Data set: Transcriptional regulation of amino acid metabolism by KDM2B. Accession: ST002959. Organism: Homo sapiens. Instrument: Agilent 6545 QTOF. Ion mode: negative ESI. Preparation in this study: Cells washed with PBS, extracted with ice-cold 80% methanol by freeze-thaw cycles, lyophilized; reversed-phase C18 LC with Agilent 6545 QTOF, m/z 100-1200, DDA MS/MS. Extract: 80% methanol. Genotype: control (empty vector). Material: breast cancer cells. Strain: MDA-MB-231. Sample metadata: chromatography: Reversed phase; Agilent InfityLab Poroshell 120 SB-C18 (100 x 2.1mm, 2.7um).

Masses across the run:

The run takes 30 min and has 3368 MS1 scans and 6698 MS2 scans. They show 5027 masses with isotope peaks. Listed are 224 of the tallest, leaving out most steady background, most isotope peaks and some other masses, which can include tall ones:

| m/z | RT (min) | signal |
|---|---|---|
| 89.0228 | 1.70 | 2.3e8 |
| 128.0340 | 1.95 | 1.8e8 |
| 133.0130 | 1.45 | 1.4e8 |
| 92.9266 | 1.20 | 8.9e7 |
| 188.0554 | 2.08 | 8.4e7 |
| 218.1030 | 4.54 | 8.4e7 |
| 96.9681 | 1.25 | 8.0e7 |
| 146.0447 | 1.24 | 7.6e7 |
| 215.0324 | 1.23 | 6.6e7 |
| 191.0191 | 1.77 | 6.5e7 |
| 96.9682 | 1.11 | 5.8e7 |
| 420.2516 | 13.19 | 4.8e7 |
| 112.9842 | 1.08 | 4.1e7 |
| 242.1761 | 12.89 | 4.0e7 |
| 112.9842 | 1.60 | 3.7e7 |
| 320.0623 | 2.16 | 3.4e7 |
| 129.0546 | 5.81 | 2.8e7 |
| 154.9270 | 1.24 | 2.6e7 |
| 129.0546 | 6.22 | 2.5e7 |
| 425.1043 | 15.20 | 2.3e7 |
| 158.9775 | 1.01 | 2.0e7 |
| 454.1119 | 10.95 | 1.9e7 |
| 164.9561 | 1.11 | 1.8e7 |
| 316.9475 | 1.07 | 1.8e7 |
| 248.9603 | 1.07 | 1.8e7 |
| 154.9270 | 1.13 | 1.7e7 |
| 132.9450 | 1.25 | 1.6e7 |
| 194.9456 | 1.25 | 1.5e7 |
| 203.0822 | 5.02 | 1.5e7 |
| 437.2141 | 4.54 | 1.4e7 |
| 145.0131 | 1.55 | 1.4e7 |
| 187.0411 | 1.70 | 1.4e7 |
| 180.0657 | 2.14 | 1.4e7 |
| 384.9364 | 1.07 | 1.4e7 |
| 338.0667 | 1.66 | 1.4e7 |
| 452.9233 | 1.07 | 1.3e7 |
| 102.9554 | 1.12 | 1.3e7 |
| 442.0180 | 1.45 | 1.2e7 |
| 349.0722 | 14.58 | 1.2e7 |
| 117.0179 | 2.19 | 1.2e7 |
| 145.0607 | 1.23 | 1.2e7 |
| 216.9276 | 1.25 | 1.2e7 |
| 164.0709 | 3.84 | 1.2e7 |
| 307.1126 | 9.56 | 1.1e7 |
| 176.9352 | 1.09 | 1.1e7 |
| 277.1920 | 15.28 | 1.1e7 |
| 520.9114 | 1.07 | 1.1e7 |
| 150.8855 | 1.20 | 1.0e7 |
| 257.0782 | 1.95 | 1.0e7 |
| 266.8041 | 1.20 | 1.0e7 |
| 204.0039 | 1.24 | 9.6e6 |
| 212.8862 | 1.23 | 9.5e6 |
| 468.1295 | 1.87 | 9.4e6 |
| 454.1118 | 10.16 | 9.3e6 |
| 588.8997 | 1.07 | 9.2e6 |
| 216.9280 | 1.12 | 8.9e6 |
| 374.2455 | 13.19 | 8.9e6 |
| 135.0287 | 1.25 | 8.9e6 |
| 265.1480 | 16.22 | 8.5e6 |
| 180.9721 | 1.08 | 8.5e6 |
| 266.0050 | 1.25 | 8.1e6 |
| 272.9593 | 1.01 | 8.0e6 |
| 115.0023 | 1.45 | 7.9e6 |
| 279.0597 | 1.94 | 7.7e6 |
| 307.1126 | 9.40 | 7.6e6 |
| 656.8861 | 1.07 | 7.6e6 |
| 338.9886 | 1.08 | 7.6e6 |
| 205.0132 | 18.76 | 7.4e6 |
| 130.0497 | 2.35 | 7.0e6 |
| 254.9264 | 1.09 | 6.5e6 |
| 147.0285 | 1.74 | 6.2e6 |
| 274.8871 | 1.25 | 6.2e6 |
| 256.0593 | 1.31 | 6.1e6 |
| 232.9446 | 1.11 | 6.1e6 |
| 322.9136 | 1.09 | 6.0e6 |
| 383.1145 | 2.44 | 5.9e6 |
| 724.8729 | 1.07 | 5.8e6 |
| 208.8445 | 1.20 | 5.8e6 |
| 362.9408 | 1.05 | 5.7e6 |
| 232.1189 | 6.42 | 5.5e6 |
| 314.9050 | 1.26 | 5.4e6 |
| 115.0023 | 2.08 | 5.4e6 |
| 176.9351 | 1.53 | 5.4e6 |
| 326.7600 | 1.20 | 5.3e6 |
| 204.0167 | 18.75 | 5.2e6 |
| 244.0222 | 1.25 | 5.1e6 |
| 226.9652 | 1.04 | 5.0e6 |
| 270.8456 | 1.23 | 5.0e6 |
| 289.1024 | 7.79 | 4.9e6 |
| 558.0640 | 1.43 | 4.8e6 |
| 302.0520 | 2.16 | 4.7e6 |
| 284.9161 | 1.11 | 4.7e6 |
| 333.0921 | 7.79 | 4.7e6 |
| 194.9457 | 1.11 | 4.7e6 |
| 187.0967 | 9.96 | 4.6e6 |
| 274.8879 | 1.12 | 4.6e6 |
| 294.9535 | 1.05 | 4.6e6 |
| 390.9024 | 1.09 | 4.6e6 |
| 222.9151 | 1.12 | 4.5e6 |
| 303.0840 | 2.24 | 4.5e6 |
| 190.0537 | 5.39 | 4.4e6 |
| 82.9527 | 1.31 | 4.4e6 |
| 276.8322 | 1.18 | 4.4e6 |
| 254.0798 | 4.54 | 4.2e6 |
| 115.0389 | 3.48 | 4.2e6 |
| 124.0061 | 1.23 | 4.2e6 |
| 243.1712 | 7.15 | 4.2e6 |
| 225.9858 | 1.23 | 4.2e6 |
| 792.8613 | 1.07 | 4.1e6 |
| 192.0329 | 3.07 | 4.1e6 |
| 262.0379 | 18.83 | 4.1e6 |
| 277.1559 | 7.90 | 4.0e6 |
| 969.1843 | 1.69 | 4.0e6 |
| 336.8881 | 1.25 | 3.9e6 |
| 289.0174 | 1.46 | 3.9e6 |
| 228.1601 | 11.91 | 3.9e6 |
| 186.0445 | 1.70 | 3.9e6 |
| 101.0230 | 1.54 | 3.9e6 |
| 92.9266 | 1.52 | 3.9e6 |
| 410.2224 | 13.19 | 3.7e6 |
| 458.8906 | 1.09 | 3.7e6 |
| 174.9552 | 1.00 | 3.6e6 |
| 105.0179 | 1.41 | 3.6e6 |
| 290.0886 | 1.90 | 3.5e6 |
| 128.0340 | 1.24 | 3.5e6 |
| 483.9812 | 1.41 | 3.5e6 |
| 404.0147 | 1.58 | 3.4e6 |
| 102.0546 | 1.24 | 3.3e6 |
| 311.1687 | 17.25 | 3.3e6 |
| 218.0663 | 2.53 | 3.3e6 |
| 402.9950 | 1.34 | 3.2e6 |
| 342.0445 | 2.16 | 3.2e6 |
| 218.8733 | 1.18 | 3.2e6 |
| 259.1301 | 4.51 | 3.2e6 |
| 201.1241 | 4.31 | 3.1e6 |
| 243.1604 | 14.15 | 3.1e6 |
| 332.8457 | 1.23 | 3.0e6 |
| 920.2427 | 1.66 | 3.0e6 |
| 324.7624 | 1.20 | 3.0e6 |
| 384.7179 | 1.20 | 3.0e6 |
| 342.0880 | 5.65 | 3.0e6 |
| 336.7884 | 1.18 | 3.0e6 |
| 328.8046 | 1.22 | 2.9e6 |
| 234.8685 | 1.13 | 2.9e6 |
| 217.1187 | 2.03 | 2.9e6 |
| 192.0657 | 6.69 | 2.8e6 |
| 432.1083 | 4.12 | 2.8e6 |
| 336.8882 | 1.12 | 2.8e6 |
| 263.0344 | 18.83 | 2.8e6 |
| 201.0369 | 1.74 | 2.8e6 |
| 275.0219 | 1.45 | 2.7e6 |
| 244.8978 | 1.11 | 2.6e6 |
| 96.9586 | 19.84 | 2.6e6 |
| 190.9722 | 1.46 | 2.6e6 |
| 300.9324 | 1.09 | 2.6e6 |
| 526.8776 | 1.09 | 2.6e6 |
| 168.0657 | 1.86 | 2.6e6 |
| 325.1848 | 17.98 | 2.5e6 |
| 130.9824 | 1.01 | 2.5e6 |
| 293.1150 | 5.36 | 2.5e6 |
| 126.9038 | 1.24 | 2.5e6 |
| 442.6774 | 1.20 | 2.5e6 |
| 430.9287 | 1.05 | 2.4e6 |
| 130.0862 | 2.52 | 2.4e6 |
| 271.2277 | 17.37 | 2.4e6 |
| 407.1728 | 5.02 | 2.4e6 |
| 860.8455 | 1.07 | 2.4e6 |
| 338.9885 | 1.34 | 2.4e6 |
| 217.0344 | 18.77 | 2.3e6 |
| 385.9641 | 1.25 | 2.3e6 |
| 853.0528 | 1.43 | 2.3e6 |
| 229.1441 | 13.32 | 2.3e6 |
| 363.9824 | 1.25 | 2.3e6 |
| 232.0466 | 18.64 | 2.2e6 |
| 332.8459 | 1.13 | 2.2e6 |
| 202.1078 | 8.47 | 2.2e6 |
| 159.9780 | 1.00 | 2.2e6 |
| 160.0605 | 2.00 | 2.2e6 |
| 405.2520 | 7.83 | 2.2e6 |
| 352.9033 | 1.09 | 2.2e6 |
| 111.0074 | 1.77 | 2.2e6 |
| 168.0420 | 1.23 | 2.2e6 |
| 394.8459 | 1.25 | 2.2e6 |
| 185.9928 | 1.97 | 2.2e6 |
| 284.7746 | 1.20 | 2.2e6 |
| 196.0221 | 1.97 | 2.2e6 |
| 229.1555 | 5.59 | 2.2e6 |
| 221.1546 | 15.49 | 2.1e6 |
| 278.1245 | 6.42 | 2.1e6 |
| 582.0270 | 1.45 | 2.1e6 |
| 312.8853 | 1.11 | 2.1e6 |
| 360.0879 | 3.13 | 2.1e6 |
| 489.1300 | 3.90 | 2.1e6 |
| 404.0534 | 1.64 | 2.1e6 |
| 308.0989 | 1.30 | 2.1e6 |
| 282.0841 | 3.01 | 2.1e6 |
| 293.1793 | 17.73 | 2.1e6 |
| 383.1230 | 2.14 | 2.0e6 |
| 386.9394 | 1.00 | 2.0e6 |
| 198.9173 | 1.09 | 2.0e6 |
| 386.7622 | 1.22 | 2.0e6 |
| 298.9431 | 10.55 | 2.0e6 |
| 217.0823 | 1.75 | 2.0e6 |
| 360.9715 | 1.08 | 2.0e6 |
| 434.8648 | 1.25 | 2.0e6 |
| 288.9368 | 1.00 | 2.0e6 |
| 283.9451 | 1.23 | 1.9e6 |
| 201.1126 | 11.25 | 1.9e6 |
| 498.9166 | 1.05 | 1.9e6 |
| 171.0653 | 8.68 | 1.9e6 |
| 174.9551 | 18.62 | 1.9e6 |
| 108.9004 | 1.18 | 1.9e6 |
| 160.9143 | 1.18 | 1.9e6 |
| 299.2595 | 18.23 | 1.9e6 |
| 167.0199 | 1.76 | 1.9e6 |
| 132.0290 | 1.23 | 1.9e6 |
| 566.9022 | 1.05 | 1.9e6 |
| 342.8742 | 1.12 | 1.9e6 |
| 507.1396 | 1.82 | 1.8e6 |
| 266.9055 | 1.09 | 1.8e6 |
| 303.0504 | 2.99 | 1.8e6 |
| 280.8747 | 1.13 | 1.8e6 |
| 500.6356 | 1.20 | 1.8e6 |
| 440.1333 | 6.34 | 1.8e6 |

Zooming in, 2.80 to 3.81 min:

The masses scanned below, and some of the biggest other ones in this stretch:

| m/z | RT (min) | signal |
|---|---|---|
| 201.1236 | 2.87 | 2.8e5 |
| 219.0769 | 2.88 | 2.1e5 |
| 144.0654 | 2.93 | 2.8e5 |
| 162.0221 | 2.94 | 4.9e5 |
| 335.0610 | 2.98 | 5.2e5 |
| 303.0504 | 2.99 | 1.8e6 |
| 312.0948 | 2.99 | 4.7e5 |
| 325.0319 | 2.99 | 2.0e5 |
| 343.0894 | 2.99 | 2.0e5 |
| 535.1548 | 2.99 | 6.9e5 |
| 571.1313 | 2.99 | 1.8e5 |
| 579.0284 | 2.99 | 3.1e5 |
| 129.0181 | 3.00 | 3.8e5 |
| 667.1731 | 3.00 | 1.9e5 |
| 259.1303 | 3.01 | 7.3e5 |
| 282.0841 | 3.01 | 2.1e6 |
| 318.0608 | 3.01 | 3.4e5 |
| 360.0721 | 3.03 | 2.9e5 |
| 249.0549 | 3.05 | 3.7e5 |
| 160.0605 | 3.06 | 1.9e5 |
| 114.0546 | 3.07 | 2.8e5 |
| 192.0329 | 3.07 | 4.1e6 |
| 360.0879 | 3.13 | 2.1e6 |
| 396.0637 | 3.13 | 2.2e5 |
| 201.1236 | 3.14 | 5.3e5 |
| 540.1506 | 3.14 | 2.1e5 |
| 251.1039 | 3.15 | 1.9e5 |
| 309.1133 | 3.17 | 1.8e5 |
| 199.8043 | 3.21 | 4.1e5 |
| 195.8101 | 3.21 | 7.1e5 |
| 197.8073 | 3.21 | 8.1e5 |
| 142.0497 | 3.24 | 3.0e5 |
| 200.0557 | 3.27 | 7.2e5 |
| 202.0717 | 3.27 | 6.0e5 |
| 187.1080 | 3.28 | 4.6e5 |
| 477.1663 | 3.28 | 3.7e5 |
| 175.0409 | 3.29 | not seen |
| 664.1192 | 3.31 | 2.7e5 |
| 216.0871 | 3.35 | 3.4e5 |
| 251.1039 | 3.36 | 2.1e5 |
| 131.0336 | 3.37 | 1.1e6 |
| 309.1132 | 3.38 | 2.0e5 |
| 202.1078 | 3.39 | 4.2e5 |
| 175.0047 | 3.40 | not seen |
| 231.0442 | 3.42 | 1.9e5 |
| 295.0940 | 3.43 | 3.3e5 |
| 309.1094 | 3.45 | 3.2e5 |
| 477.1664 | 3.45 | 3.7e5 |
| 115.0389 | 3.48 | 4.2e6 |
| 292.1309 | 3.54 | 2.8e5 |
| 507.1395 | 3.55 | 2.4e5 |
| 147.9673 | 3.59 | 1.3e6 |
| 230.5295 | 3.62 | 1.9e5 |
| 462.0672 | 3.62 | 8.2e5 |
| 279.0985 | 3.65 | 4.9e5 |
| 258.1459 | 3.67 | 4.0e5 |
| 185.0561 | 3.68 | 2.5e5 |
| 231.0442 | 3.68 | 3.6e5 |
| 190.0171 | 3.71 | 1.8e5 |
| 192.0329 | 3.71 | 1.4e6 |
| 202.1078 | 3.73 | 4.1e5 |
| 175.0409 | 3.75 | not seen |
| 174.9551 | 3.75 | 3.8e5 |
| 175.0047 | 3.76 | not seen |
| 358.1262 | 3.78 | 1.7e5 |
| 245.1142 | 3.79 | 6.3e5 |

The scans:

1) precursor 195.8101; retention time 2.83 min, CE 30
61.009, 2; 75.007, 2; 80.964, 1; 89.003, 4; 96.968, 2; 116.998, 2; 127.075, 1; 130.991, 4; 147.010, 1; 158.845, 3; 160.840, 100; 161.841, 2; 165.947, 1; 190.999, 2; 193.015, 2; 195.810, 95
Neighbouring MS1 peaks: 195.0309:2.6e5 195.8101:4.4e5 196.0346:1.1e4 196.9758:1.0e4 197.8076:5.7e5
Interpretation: Likely inorganic or metal-containing ion. Estimated probability 0.80.

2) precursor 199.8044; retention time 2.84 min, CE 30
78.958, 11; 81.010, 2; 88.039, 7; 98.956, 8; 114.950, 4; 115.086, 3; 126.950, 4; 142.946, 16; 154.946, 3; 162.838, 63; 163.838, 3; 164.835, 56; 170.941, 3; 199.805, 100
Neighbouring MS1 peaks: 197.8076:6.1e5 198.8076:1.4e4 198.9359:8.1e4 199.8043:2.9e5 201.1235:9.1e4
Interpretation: Likely inorganic or metal-containing ion. Estimated probability 0.80.

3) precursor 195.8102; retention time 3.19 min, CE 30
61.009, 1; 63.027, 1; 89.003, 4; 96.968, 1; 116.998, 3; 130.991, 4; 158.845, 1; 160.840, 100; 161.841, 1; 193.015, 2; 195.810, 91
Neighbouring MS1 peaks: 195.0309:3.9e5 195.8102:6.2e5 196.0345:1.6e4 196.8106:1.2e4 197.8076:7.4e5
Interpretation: Likely inorganic or metal-containing ion. Estimated probability 0.80.

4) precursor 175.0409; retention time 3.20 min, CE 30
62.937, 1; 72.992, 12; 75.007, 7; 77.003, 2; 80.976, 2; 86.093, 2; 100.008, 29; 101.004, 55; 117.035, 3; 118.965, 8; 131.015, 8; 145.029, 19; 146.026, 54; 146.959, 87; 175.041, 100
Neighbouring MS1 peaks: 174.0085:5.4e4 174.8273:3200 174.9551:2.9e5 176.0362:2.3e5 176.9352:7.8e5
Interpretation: Mass differences fit CH2O to 145.029, C2H5NO2 to 100.008. Formula: undetermined. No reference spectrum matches.

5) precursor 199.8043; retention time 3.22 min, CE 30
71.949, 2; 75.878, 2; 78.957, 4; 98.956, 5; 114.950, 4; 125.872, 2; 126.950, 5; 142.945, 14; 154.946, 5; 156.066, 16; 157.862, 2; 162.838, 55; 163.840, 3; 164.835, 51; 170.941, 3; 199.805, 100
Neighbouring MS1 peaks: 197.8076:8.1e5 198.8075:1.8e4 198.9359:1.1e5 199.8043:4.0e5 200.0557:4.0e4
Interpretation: Likely inorganic or metal-containing ion. Estimated probability 0.80.

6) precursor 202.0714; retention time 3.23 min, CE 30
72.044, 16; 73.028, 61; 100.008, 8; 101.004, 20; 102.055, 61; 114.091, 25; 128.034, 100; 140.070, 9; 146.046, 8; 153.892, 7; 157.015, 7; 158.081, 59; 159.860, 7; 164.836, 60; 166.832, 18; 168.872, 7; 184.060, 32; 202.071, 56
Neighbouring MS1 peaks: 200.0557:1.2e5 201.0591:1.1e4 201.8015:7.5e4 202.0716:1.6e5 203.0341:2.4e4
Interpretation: Mass differences fit H2O to 184.060, CO2 to 158.081, C5H7NO3 to 73.028. Formula: undetermined. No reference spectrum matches.

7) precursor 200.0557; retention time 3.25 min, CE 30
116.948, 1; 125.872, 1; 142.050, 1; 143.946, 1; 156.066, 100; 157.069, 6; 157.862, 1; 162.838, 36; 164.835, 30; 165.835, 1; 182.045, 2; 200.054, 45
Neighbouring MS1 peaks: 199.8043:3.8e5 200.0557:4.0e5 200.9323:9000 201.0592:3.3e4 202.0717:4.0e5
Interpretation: Tentative composition C8H10NO5-. Estimated probability 0.79.
Peaks: 200.054 C8H10NO5- (precursor) | 156.066 C7H10NO3- (loss of CO2)

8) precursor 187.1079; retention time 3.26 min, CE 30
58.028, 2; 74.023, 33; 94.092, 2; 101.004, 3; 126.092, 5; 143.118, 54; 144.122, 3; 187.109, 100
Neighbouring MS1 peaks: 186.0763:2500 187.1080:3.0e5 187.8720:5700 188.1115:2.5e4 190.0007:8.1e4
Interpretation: Mass differences fit CO2 to 143.118. Formula: undetermined. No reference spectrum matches.

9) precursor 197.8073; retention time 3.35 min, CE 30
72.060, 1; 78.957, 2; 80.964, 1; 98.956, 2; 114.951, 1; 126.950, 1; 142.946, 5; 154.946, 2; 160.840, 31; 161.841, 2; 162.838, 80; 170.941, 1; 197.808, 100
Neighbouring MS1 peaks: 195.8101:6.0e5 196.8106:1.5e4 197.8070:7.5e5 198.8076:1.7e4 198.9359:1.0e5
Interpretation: Likely inorganic or metal-containing ion. Estimated probability 0.80.

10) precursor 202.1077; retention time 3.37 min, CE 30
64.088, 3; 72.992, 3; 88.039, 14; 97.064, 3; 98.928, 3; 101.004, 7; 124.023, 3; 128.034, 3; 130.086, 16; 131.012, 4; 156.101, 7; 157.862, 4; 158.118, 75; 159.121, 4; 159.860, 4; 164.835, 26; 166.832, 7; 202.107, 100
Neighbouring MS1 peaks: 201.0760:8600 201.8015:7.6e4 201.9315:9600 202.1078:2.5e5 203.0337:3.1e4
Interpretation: Ion formula C9H16NO4-; adduct and structure open.

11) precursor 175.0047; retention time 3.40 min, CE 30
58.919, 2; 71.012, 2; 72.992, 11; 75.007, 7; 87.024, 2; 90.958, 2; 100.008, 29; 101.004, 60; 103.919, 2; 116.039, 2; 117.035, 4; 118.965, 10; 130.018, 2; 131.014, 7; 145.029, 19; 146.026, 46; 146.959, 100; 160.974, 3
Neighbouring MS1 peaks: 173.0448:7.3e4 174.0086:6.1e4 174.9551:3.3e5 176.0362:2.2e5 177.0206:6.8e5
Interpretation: Mass differences fit C2H2O3 to 101.004. Formula: undetermined. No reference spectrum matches.

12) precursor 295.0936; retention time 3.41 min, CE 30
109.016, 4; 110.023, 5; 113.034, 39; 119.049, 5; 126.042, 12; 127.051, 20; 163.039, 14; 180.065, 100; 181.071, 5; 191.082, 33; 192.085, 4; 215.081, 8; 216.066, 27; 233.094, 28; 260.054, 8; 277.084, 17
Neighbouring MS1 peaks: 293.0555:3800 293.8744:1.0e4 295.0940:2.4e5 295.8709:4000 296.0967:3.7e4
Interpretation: [M-H]- of C13H16N2O6; probably Aspartyltyrosine, NC(CC(=O)O)C(=O)NC(Cc1ccc(O)cc1)C(=O)O or a near isomer. Estimated probability 0.74.
Peaks: 260.054 C13H10NO5- (loss of H2O + NH3) | 215.081 C12H11N2O2- (loss of CH4O4) | 191.082 C10H11N2O2- | 180.065 C9H10NO3- | 163.039 C9H7O3- | 127.051 C5H7N2O2- | 126.042 C5H6N2O2-• | 119.049 C8H7O- | 113.034 C4H5N2O2- | 110.023 C5H4NO2-

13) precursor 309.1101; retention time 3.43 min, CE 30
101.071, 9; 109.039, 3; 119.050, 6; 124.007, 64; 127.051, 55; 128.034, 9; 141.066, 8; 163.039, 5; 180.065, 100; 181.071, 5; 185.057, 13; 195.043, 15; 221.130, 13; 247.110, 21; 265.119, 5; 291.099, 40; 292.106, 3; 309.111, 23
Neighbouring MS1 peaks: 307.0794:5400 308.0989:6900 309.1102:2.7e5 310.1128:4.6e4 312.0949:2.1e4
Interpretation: [M-H]- of C14H18N2O6; probably alpha-Glutamyl-Tyrosine, NC(CCC(=O)O)C(=O)NC(Cc1ccc(O)cc1)C(=O)O or a near isomer. Estimated probability 0.75.
Peaks: 195.043 C13H7O2- | 180.065 C9H10NO3- | 163.039 C9H7O3- | 141.066 C6H9N2O2- | 128.034 C5H6NO3- | 127.051 C5H7N2O2- | 119.050 C8H7O- | 101.071 C4H9N2O-

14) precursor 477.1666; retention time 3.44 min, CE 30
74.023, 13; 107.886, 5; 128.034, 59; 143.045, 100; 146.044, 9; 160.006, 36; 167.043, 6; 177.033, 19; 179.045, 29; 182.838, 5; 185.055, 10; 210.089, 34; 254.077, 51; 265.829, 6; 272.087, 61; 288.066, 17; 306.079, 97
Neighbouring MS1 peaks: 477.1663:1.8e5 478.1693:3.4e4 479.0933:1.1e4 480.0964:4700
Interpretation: Formula: undetermined. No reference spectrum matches.

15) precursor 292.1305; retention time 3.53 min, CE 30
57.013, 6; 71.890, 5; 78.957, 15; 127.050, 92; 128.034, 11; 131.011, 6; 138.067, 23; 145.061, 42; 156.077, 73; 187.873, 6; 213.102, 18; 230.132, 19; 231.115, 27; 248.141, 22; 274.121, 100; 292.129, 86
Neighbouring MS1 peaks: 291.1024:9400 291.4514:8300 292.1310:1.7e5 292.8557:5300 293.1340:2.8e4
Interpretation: Formula: undetermined. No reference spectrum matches.

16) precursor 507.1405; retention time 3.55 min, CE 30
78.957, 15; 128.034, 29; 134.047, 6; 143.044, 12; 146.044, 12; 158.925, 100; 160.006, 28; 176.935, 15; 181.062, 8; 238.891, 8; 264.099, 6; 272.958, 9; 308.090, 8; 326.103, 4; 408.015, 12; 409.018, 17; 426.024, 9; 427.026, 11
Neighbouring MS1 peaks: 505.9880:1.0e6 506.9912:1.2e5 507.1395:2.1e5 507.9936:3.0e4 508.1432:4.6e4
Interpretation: Formula: undetermined. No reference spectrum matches.

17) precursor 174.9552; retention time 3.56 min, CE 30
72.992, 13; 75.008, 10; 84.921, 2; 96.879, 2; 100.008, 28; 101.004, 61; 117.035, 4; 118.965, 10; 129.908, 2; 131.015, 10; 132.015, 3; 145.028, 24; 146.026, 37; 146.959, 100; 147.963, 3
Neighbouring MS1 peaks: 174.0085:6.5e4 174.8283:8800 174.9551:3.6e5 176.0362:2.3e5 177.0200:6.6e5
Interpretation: Mass differences fit CO to 146.959. Formula: undetermined. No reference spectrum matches.

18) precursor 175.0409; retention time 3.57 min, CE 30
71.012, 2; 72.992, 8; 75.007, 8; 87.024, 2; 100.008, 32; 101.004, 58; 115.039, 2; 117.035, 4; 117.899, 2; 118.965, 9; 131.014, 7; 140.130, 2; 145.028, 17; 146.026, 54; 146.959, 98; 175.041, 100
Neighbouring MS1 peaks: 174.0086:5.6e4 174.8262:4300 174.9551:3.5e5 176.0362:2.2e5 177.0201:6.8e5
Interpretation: Mass differences fit CH2O to 145.028, C2H5NO2 to 100.008. Formula: undetermined. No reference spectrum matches.

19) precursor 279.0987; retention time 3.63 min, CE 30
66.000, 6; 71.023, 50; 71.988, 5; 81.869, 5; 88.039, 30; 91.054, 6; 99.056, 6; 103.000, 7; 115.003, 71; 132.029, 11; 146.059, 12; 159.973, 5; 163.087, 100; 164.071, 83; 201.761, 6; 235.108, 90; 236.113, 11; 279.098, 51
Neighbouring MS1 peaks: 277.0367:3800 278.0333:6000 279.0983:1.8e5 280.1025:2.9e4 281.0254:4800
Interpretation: Ion formula C13H15N2O5-; adduct and structure open. Estimated probability 1.00. Likely class: Carboxylic acids and derivatives.
Peaks: 279.098 C13H15N2O5- (precursor) | 164.071 C9H10NO2- | 163.087 C9H11N2O- | 146.059 C9H8NO- | 132.029 C4H6NO4- | 115.003 C4H3O4- | 99.056 C4H7N2O- | 91.054 C7H7- | 88.039 C3H6NO2- | 71.023 C2H3N2O-

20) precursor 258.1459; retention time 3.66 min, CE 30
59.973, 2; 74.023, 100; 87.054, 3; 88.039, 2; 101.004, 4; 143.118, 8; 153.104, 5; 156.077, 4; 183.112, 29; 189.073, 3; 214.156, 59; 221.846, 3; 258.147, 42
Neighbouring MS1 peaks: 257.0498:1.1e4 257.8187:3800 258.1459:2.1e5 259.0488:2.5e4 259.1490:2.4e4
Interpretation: Ion formula C11H20N3O4-; adduct and structure open. Estimated probability 1.00.
Peaks: 183.112 C9H15N2O2- (loss of C2H5NO2) | 143.118 C7H15N2O- | 74.023 C2H4NO2-

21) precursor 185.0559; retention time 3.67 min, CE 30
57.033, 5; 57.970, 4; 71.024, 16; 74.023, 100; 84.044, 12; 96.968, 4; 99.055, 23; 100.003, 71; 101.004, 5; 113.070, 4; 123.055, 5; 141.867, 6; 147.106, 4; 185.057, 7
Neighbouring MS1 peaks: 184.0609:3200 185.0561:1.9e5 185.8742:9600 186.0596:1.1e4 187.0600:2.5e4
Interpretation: Ion formula C7H9N2O4-; adduct and structure open. Possibly formed in the source. Estimated probability 0.97.
Peaks: 123.055 C6H7N2O- (loss of CH2O3) | 100.003 C3H2NO3- (loss of C4H7NO) | 99.055 C4H7N2O- (loss of C3H2O3) | 84.044 C4H6NO- | 74.023 C2H4NO2- | 71.024 C2H3N2O-

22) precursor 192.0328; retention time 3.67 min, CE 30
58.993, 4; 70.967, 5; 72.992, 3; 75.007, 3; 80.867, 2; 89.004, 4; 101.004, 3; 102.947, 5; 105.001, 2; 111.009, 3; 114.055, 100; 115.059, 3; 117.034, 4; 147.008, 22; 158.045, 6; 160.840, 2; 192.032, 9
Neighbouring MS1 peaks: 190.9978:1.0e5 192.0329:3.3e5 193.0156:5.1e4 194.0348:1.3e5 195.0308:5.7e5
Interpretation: Formula: undetermined. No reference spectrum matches.

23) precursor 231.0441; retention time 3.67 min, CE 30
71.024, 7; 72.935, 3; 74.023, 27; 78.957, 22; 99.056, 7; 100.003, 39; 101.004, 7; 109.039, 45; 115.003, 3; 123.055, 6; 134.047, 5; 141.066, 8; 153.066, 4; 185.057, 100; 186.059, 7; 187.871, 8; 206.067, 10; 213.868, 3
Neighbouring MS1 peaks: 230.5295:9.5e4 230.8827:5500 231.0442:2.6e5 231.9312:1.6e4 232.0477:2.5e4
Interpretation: Ion formula C8H11N2O4S-; adduct and structure open. A better scan would help confirm this.

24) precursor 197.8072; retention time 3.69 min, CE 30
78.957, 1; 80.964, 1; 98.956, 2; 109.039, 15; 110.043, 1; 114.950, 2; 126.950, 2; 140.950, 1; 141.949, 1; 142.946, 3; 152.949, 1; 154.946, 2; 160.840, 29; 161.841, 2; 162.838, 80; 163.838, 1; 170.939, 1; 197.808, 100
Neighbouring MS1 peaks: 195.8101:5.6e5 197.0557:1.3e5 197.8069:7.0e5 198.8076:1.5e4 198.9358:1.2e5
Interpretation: Likely inorganic or metal-containing ion. Estimated probability 0.80.

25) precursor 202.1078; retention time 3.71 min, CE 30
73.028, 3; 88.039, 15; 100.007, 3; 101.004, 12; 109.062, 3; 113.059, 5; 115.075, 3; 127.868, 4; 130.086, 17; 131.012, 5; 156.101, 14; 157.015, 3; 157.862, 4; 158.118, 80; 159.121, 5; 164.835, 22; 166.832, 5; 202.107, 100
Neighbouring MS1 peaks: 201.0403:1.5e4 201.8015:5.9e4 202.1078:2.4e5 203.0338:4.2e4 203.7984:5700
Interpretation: Ion formula C9H16NO4-; adduct and structure open.

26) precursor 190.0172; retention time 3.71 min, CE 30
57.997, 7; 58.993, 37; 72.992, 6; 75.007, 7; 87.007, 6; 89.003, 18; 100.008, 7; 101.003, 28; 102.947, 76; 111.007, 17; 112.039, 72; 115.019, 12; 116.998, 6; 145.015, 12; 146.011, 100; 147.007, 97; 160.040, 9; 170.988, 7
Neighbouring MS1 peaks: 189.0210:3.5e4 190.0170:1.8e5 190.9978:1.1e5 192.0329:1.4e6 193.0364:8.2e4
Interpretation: Formula: undetermined. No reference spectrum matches.

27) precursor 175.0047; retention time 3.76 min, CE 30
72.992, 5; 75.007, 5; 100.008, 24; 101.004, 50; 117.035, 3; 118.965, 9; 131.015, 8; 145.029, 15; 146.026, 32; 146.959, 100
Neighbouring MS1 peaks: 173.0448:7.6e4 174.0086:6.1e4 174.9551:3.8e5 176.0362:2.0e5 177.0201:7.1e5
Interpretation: Mass differences fit C2H2O3 to 101.004. Formula: undetermined. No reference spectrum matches.

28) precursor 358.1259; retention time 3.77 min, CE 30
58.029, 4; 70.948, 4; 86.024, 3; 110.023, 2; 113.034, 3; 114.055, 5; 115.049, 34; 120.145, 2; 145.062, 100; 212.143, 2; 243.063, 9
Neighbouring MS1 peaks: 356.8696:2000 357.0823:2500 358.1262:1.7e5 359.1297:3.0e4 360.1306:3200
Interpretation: Ion C14H20N3O8-, likely [M-H]- of C14H21N3O8; structure open.

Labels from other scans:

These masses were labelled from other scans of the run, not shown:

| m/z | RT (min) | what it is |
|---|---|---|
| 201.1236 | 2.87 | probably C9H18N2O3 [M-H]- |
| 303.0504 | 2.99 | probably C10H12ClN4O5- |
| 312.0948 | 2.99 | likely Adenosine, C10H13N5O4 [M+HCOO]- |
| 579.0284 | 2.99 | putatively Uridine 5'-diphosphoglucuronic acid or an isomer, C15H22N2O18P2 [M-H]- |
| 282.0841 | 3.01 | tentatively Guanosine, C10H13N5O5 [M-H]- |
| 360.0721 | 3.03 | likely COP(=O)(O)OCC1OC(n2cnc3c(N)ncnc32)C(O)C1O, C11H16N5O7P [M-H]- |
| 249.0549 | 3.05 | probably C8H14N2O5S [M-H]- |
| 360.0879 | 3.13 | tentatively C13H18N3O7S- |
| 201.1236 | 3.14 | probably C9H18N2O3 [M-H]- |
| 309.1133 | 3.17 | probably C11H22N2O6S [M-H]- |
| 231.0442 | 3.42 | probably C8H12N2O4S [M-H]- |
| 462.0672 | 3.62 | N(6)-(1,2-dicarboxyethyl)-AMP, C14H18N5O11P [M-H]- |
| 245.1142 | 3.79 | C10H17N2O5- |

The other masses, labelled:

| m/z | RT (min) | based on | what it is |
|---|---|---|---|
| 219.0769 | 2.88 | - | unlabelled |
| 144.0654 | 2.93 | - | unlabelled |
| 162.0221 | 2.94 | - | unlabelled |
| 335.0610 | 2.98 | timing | probably [M-H+HCOONa]- of the molecule that gives 303.0504 (C10H12N4O5) |
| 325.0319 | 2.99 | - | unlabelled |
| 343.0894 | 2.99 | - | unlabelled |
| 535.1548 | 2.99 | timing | probably [2M-H]- of the molecule that gives 303.0504 (C10H12N4O5) |
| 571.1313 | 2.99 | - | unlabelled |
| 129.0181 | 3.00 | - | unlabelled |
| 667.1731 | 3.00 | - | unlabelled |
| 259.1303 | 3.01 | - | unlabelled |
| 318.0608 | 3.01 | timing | probably [M+Cl]- of the molecule that gives 282.0841 (tentatively Guanosine) |
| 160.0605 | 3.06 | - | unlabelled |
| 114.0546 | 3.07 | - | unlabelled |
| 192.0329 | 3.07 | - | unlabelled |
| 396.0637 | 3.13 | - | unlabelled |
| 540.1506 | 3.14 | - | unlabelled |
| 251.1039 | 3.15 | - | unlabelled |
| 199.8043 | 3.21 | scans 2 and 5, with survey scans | probably an isotope peak of 197.8073 |
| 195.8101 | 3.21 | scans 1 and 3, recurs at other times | probably an inorganic or metal-containing ion (perhaps background, or a peak's tail) |
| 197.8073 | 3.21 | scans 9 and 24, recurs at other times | probably an inorganic or metal-containing ion (perhaps background, or a peak's tail) |
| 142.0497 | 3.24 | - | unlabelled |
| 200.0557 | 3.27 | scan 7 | tentatively C8H10NO5- |
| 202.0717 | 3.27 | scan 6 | unlabelled |
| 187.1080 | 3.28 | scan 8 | unlabelled |
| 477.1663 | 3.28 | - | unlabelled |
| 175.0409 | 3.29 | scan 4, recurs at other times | unlabelled (perhaps background, or a peak's tail) |
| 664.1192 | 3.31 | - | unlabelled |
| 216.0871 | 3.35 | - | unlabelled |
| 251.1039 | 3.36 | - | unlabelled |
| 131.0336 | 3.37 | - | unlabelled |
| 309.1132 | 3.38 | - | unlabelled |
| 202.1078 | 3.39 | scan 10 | probably C9H16NO4- |
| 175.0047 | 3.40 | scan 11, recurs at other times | unlabelled (perhaps background, or a peak's tail) |
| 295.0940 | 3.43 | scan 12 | likely Aspartyltyrosine or an isomer, C13H16N2O6 [M-H]- |
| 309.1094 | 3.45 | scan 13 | likely alpha-Glutamyl-Tyrosine or an isomer, C14H18N2O6 [M-H]- |
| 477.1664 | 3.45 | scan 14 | unlabelled |
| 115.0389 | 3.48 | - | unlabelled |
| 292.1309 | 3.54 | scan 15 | unlabelled |
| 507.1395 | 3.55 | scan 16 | unlabelled |
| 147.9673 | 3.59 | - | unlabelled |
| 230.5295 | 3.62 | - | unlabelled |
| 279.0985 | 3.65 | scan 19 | C13H15N2O5- |
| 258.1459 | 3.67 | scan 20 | C11H20N3O4- |
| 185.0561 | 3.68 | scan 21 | probably C7H9N2O4- |
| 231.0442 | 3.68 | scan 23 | probably C8H11N2O4S- |
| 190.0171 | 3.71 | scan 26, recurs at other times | unlabelled (perhaps background, or a peak's tail) |
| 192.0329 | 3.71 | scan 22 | unlabelled |
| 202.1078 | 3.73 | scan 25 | probably C9H16NO4- |
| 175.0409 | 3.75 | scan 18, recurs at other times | unlabelled (perhaps background, or a peak's tail) |
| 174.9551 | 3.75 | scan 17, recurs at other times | unlabelled (perhaps background, or a peak's tail) |
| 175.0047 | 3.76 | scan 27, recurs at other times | unlabelled (perhaps background, or a peak's tail) |
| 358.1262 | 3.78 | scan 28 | probably C14H21N3O8 [M-H]- |

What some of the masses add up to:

- At 2.99 min, 3 masses probably come from one molecule, C10H12N4O5: 303.0504 [M+Cl]-, 335.0610 [M-H+HCOONa]- and 535.1548 [2M-H]-.
- At 3.01 min, 2 masses probably come from one molecule, tentatively Guanosine (C10H13N5O5): 282.0841 [M-H]- and 318.0608 [M+Cl]-.